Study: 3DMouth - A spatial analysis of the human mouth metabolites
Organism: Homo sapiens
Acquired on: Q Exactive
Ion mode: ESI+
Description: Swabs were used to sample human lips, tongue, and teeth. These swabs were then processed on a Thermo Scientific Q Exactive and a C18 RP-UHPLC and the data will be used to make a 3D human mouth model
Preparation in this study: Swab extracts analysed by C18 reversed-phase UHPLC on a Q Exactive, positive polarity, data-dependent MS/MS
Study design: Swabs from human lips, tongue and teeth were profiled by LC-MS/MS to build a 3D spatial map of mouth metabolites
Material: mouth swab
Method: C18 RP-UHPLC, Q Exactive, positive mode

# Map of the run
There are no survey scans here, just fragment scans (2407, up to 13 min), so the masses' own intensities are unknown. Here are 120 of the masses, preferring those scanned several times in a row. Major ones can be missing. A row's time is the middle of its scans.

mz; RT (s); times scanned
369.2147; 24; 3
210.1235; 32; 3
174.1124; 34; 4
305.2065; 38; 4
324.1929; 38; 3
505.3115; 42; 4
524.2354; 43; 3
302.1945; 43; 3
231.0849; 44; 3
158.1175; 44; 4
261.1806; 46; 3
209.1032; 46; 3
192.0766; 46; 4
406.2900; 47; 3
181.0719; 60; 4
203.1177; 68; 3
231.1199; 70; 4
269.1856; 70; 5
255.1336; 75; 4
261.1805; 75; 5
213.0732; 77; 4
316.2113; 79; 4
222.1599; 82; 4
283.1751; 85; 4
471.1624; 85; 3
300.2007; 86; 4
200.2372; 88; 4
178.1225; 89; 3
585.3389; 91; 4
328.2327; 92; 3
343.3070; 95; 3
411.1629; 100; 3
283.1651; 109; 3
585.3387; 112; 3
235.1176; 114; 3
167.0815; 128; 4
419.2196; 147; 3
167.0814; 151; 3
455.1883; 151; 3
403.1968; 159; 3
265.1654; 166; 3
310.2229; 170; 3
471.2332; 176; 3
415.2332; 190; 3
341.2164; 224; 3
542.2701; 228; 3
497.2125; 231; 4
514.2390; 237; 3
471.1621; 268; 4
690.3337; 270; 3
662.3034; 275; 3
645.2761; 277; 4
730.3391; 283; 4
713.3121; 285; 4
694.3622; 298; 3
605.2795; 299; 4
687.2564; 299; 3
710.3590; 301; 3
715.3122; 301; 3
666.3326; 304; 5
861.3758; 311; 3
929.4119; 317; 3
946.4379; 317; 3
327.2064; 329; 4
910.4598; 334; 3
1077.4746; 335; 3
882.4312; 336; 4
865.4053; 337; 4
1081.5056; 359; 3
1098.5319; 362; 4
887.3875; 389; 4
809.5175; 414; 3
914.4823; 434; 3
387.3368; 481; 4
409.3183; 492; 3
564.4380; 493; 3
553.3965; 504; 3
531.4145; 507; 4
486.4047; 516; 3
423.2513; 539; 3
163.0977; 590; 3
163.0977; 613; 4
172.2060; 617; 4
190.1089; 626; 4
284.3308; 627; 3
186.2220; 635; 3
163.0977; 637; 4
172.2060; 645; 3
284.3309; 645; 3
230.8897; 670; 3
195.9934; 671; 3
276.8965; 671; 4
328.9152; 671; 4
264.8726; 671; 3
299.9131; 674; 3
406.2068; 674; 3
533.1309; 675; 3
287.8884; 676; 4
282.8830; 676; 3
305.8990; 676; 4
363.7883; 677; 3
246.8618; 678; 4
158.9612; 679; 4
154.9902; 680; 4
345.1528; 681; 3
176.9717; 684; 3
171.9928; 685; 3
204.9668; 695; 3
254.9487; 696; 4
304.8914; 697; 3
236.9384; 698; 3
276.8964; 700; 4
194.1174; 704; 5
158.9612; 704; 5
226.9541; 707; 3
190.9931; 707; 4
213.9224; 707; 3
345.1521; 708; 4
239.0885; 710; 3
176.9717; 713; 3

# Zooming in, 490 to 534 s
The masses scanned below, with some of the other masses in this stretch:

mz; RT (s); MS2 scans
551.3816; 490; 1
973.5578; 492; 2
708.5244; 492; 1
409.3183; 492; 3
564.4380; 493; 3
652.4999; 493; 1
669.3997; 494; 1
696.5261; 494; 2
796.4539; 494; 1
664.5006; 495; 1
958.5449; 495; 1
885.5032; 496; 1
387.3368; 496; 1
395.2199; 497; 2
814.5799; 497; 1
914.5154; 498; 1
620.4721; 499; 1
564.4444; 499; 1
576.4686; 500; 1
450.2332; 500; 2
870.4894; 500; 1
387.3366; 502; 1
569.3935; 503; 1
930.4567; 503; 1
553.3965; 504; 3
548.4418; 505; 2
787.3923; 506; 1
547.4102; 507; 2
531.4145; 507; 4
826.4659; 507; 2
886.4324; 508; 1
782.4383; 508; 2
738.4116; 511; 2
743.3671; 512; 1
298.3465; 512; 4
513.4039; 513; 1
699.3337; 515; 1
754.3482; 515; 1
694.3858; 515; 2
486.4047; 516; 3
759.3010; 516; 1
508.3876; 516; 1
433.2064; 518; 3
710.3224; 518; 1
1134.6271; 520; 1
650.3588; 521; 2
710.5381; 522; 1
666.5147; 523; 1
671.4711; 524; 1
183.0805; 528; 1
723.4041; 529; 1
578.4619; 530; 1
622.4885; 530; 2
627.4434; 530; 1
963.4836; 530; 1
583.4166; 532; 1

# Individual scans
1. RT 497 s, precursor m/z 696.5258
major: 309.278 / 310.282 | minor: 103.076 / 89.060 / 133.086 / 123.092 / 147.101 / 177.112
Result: Tentatively CCCCCCCCC=CCCCCCCCC(=O)OCCOCCOCCOCCOCCOCCOCCOCCOCCO or a related isomer (C36H70O11, [M+NH4]+). Confidence 0.63. Class: Fatty Acyls.
Peak assignments: 89.060 C4H9O2+ | 103.076 C5H11O2+ | 133.086 C6H13O3+ | 309.278 C20H37O2+

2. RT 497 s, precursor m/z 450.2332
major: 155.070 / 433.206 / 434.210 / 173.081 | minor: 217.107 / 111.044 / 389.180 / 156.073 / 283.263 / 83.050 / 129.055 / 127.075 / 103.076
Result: Likely 1,4,7,14,17,20-hexaoxacyclohexacosane-8,13,21,26-tetrone, O=C1CCCCC(=O)OCCOCCOC(=O)CCCCC(=O)OCCOCCO1 (C20H32O10, [M+NH4]+). Confidence 0.74. Class: Carboxylic acids and derivatives.
Peak assignments: 83.050 C5H7O+ | 111.044 C6H7O2+ | 217.107 C10H17O5+ | 389.180 C18H29O9+ (loss of C2H7NO) | 433.206 C20H33O10+ (loss of NH3)
Structure candidates for C20H32O10 [M+NH4]+, most likely first: 1,4,7,14,17,20-hexaoxacyclohexacosane-8,13,21,26-tetrone, O=C1CCCCC(=O)OCCOCCOC(=O)CCCCC(=O)OCCOCCO1, p=0.74 | something else, p=0.26

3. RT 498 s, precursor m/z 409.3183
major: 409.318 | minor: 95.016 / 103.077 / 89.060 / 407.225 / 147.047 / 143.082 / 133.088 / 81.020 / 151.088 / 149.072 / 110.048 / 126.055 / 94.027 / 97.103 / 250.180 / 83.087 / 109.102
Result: Ion formula C25H42N2NaO+; adduct and structure open. Another ion of the same compound would help confirm this.

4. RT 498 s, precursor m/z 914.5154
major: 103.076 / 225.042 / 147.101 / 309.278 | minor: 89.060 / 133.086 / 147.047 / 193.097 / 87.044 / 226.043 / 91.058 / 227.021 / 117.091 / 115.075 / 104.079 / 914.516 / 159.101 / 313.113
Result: Small ions: 89.060 C4H9O2+, 87.044 C4H7O2+. Often a marker: 89.060 (polyethylene glycol unit); isomers are possible.

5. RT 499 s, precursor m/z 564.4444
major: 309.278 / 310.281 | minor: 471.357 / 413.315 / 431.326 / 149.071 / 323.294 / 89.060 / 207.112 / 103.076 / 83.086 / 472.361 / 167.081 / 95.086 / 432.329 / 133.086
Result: Tentatively CCCCCCCCC=CCCCCCCCC(=O)OCCOCCOCCOCCOCCOCCO or a related isomer (C30H58O8, [M+NH4]+). Confidence 0.51.
Peak assignments: 83.086 C6H11+ | 103.076 C5H11O2+ | 309.278 C20H37O2+
Structure candidates for C30H58O8 [M+NH4]+, most likely first: CCCCCCCCC=CCCCCCCCC(=O)OCCOCCOCCOCCOCCOCCO, p=0.18 | something else, p=0.82

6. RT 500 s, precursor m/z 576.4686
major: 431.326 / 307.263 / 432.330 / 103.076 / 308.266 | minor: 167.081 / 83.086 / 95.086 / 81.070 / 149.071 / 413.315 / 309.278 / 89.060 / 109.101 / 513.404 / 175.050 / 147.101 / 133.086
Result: Small ions: 89.060 C4H9O2+, 83.086 C6H11+, 81.070 C6H9+.

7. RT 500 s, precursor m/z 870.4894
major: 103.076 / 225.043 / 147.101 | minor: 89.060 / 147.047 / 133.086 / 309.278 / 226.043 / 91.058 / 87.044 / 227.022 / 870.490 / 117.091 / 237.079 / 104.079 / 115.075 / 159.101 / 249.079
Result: Small ions: 89.060 C4H9O2+, 87.044 C4H7O2+.

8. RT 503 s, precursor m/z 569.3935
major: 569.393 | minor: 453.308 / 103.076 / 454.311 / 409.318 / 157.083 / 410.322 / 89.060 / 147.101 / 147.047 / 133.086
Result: Best ion formula, uncertain: C32H54N2NaO5+. Another ion of the same compound would help confirm this. Confidence 0.83.
Peak assignments: 103.076 C5H11O2+ | 147.101 C7H15O3+ | 157.083 C6H14NaO3+ | 409.318 C25H42N2NaO+ | 453.308 C26H42N2NaO3+ | 569.393 C32H54N2NaO5+ precursor

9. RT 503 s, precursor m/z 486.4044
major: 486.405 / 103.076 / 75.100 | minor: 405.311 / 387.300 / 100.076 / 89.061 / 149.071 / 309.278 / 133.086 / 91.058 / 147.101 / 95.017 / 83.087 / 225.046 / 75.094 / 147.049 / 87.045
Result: Small ions: 89.061 C4H9O2+, 87.045 C4H7O2+, 83.087 C6H11+. Often a marker: 89.061 (polyethylene glycol unit); isomers are possible.

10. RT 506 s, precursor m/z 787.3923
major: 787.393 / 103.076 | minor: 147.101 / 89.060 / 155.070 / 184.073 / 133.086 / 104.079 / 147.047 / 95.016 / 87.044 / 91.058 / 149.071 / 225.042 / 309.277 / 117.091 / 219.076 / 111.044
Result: Small ions: 89.060 C4H9O2+, 87.044 C4H7O2+. Often a marker: 89.060 (polyethylene glycol unit); isomers are possible.

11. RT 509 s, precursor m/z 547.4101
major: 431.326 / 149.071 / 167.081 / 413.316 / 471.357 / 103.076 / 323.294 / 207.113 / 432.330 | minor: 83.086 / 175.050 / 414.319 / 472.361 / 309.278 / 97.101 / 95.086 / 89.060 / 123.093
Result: Best ion formula, uncertain: C32H55N2O5+. Confidence 0.85.
Peak assignments: 83.086 C6H11+ | 95.086 C7H11+ | 97.101 C7H13+ | 103.076 C5H11O2+ | 123.093 C7H11N2+ | 149.071 C8H9N2O+ | 167.081 C8H11N2O2+ | 175.050 C9H7N2O2+ | 207.113 C11H15N2O2+ | 309.278 C20H37O2+ | 323.294 C21H39O2+ | 413.316 C26H41N2O2+ | 431.326 C26H43N2O3+ | 471.357 C29H47N2O3+ (loss of C3H8O2)

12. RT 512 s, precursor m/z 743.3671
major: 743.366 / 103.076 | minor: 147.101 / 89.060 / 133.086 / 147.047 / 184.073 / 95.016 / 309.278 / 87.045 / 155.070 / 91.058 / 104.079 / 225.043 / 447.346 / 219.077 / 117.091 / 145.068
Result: Small ions: 89.060 C4H9O2+, 87.045 C4H7O2+. Often a marker: 89.060 (polyethylene glycol unit); isomers are possible.

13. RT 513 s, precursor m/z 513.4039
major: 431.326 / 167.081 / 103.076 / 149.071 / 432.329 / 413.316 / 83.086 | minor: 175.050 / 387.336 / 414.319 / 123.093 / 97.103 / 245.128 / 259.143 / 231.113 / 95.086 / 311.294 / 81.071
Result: Best ion formula, uncertain: C32H53N2O3+. Confidence 0.60.
Peak assignments: 81.071 C6H9+ | 83.086 C6H11+ | 95.086 C7H11+ | 97.103 C7H13+ | 103.076 C5H11O2+ | 123.093 C7H11N2+ | 149.071 C8H9N2O+ | 167.081 C8H11N2O2+ | 175.050 C9H7N2O2+ | 231.113 C13H15N2O2+ | 245.128 C14H17N2O2+ | 259.143 C15H19N2O2+ | 311.294 C20H39O2+ | 387.336 C25H43N2O+ | 413.316 C26H41N2O2+ | 431.326 C26H43N2O3+ (loss of C6H10)

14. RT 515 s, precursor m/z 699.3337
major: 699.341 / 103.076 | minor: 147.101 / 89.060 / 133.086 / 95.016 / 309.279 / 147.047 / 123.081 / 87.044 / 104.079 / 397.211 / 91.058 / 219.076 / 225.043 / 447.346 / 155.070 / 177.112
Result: Small ions: 89.060 C4H9O2+, 87.044 C4H7O2+. Often a marker: 89.060 (polyethylene glycol unit); isomers are possible.

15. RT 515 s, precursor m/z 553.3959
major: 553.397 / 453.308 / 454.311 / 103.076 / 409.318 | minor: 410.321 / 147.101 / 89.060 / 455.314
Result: Likely formula C32H54N2O4 ([M+Na]+, ion C32H54N2NaO4+). Another ion of the same compound would help confirm this. Confidence 0.82.
Peak assignments: 103.076 C5H11O2+ | 147.101 C7H15O3+ | 453.308 C26H42N2NaO3+ | 553.397 C32H54N2NaO4+ precursor

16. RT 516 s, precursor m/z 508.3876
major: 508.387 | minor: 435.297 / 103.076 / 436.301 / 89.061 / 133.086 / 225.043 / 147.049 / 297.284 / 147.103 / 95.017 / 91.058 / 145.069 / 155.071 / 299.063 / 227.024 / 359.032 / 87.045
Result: Small ions: 89.061 C4H9O2+. Often a marker: 89.061 (polyethylene glycol unit); isomers are possible. Candidate ion formulas, none certain: C26H54NO8+ 0.23.

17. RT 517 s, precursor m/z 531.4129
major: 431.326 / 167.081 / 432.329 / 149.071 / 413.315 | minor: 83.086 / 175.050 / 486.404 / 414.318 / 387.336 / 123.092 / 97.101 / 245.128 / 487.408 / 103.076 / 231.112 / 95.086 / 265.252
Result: Comes out with scan 15, and the two masses fit one molecule, C32H54N2O4, as [M+Na]+ there and [M+H]+ here. So this ion is probably C32H55N2O4+.
Peak assignments: 83.086 C6H11+ | 97.101 C7H13+ | 103.076 C5H11O2+ | 123.092 C7H11N2+ | 149.071 C8H9N2O+ | 167.081 C8H11N2O2+ | 175.050 C9H7N2O2+ | 231.112 C13H15N2O2+ | 245.128 C14H17N2O2+ | 413.315 C26H41N2O2+ | 431.326 C26H43N2O3+

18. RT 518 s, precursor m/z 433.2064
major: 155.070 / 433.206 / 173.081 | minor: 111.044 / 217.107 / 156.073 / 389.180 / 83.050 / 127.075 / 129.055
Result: [M+H]+ of C20H32O10; best candidate, uncertain: 1,4,7,14,17,20-hexaoxacyclohexacosane-8,13,21,26-tetrone, O=C1CCCCC(=O)OCCOCCOC(=O)CCCCC(=O)OCCOCCO1. Confidence 0.67. Class: Carboxylic acids and derivatives.
Peak assignments: 83.050 C5H7O+ | 111.044 C6H7O2+ | 127.075 C7H11O2+ | 129.055 C6H9O3+ | 217.107 C10H17O5+ | 389.180 C18H29O9+ (loss of C2H4O) | 433.206 C20H33O10+ precursor
Structure candidates for C20H32O10 [M+H]+, most likely first: 1,4,7,14,17,20-hexaoxacyclohexacosane-8,13,21,26-tetrone, O=C1CCCCC(=O)OCCOCCOC(=O)CCCCC(=O)OCCOCCO1, p=0.67 | something else, p=0.33

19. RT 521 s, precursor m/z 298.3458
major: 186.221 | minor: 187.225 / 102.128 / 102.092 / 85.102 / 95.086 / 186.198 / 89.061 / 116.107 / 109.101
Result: Small ions: 102.128 C6H16N+. Candidate ion formulas, none certain: C20H44N+ 0.46.

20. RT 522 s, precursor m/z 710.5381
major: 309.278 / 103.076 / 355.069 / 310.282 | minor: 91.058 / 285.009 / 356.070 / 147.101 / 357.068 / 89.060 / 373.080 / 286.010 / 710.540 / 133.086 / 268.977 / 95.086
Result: Best ion formula, uncertain: C37H76NO11+. Confidence 0.74.
Peak assignments: 103.076 C5H11O2+ | 147.101 C7H15O3+ | 309.278 C20H37O2+ | 710.540 C37H76NO11+ precursor
Structure candidates for C37H72O11 [M+NH4]+, most likely first: CCCCCCCCC=CCCCCCCCC(=O)OCCOCCOCCOCCOCCOCCOCCOCCOCCOC (in silico), p=0.13 | something else, p=0.87

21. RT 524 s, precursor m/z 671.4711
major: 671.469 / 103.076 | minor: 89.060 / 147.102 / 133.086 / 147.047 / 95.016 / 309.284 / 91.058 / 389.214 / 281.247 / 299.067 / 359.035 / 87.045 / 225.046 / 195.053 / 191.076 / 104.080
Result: Best ion formula, uncertain: C35H68NaO10+. Confidence 0.59.
Peak assignments: 87.045 C4H7O2+ | 103.076 C5H11O2+ | 147.102 C7H15O3+ | 389.214 C17H34NaO8+ | 671.469 C35H68NaO10+ precursor
Structure candidates for C35H68O10 [M+Na]+, most likely first: CCCCCCCCC=CCCCCCCCC(=O)OCCOCCOCCOCCOCCOCCOCCOCCOC (in silico), p=0.15 | something else, p=0.85

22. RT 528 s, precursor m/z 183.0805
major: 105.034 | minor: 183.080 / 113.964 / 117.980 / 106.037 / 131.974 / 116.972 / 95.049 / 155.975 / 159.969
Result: Likely Benzophenone, O=C(c1ccccc1)c1ccccc1 (C13H10O, [M+H]+). Confidence 0.78. Class: Benzene and substituted derivatives.
Peak assignments: 95.049 C6H7O+ (loss of C7H4) | 105.034 C7H5O+ benzoyl | 183.080 C13H11O+ precursor
Structure candidates for C13H10O [M+H]+, most likely first: Benzophenone, O=C(c1ccccc1)c1ccccc1, p=0.78 | something else, p=0.22

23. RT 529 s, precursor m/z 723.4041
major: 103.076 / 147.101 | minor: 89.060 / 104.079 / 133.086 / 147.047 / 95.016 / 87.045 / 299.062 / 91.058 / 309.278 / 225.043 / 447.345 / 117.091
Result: Small ions: 89.060 C4H9O2+, 87.045 C4H7O2+.

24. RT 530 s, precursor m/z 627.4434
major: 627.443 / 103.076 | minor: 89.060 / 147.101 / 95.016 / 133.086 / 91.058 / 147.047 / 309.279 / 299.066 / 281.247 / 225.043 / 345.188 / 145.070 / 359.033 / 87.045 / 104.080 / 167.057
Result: Best ion formula, uncertain: C33H64NaO9+. Confidence 0.75.
Peak assignments: 87.045 C4H7O2+ | 103.076 C5H11O2+ | 147.101 C7H15O3+ | 167.057 C5H11O6+ | 345.188 C15H30NaO7+ | 627.443 C33H64NaO9+ precursor
Structure candidates for C33H64O9 [M+Na]+, most likely first: CCCCCCCCC=CCCCCCCCC(=O)OCCOCCOCCOCCOCCOCCOCCOC (in silico), p=0.15 | something else, p=0.85

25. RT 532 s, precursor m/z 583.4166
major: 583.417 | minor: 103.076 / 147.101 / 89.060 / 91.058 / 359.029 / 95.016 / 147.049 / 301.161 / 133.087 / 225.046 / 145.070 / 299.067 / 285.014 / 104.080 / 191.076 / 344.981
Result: Likely formula C31H60O8 ([M+Na]+, ion C31H60NaO8+). Confidence 0.87.
Peak assignments: 103.076 C5H11O2+ | 147.101 C7H15O3+ | 583.417 C31H60NaO8+ precursor
Structure candidates for C31H60O8 [M+Na]+, most likely first: CCCCCCCCC=CCCCCCCCC(=O)OCCOCCOCCOCCOCCOCCOC (in silico), p=0.19 | something else, p=0.81

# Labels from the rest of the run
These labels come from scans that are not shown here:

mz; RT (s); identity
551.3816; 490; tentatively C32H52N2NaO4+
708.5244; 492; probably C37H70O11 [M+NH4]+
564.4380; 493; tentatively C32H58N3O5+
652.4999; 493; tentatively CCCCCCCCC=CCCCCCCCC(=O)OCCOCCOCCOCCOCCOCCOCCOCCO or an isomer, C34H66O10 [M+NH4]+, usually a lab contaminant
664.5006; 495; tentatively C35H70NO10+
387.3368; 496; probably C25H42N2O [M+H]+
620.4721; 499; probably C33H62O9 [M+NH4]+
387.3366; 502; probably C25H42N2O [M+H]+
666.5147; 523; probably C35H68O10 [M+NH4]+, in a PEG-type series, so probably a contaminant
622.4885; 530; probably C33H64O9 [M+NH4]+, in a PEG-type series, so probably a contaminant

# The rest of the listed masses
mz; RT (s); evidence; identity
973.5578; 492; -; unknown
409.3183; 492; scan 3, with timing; probably [M+Na]+ of the molecule that gives 387.3368 (C25H42N2O)
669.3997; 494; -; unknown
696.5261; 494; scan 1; tentatively CCCCCCCCC=CCCCCCCCC(=O)OCCOCCOCCOCCOCCOCCOCCOCCOCCO or an isomer, C36H70O11 [M+NH4]+, usually a lab contaminant
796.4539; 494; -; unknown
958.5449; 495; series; likely a PEG-type polymer or detergent, one of a series with steps of C2H4O
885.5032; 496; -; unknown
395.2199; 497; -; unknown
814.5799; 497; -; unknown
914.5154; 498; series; likely a PEG-type polymer or detergent, one of a series with steps of C2H4O
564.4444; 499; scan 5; tentatively CCCCCCCCC=CCCCCCCCC(=O)OCCOCCOCCOCCOCCOCCO or an isomer, C30H58O8 [M+NH4]+, usually a lab contaminant
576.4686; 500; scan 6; unknown
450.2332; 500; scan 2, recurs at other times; likely 1,4,7,14,17,20-hexaoxacyclohexacosane-8,13,21,26-tetrone, C20H32O10 [M+NH4]+, usually a lab contaminant (perhaps background, or a peak's tail)
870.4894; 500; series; likely a PEG-type polymer or detergent, one of a series with steps of C2H4O
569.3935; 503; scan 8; tentatively C32H54N2NaO5+
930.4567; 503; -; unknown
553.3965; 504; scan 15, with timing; probably [M+Na]+ of the molecule that gives 531.4145 (C32H54N2O4)
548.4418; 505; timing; probably [M+NH4]+ of the molecule that gives 531.4145 (C32H54N2O4)
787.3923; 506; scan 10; unknown
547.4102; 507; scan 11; tentatively C32H55N2O5+
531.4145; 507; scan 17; probably C32H54N2O4 [M+H]+
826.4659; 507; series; likely a PEG-type polymer or detergent, one of a series with steps of C2H4O
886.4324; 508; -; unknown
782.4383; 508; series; likely a PEG-type polymer or detergent, one of a series with steps of C2H4O
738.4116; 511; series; likely a PEG-type polymer or detergent, one of a series with steps of C2H4O
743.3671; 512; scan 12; unknown
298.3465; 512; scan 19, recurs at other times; unknown (perhaps background, or a peak's tail)
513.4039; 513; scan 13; tentatively C32H53N2O3+
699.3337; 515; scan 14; unknown
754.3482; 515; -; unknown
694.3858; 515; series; likely a PEG-type polymer or detergent, one of a series with steps of C2H4O
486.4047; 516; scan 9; unknown
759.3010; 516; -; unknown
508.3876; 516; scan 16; unknown
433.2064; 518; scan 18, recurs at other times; tentatively 1,4,7,14,17,20-hexaoxacyclohexacosane-8,13,21,26-tetrone, C20H32O10 [M+H]+, usually a lab contaminant (perhaps background, or a peak's tail)
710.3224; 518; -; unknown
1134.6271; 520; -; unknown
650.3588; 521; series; likely a PEG-type polymer or detergent, one of a series with steps of C2H4O
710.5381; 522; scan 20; tentatively C37H76NO11+, in a PEG-type series, so probably a contaminant
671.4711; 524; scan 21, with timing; probably [M+Na]+ of the molecule that gives 666.5147 (C35H68O10), in a PEG-type series, so probably a contaminant
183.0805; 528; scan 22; likely Benzophenone, C13H10O [M+H]+, usually a lab contaminant
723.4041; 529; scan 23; unknown
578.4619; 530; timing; probably [M+NH4]+ of the molecule that gives 583.4166 (C31H60O8)
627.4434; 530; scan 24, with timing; probably [M+Na]+ of the molecule that gives 622.4885 (C33H64O9), in a PEG-type series, so probably a contaminant
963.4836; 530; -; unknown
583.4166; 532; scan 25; probably C31H60O8 [M+Na]+

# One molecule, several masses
- At 496 s, 2 masses probably come from one molecule, C25H42N2O: 387.3368 [M+H]+ and 409.3183 [M+Na]+.
- At 507 s, 3 masses probably come from one molecule, C32H54N2O4: 531.4145 [M+H]+, 553.3965 [M+Na]+ and 548.4418 [M+NH4]+.
- At 523 s, 2 masses probably come from one molecule, C35H68O10, in a PEG-type series, so probably a contaminant: 666.5147 [M+NH4]+ and 671.4711 [M+Na]+.
- At 530 s, 2 masses probably come from one molecule, C33H64O9, in a PEG-type series, so probably a contaminant: 622.4885 [M+NH4]+ and 627.4434 [M+Na]+.
- At 532 s, 2 masses probably come from one molecule, C31H60O8: 583.4166 [M+Na]+ and 578.4619 [M+NH4]+.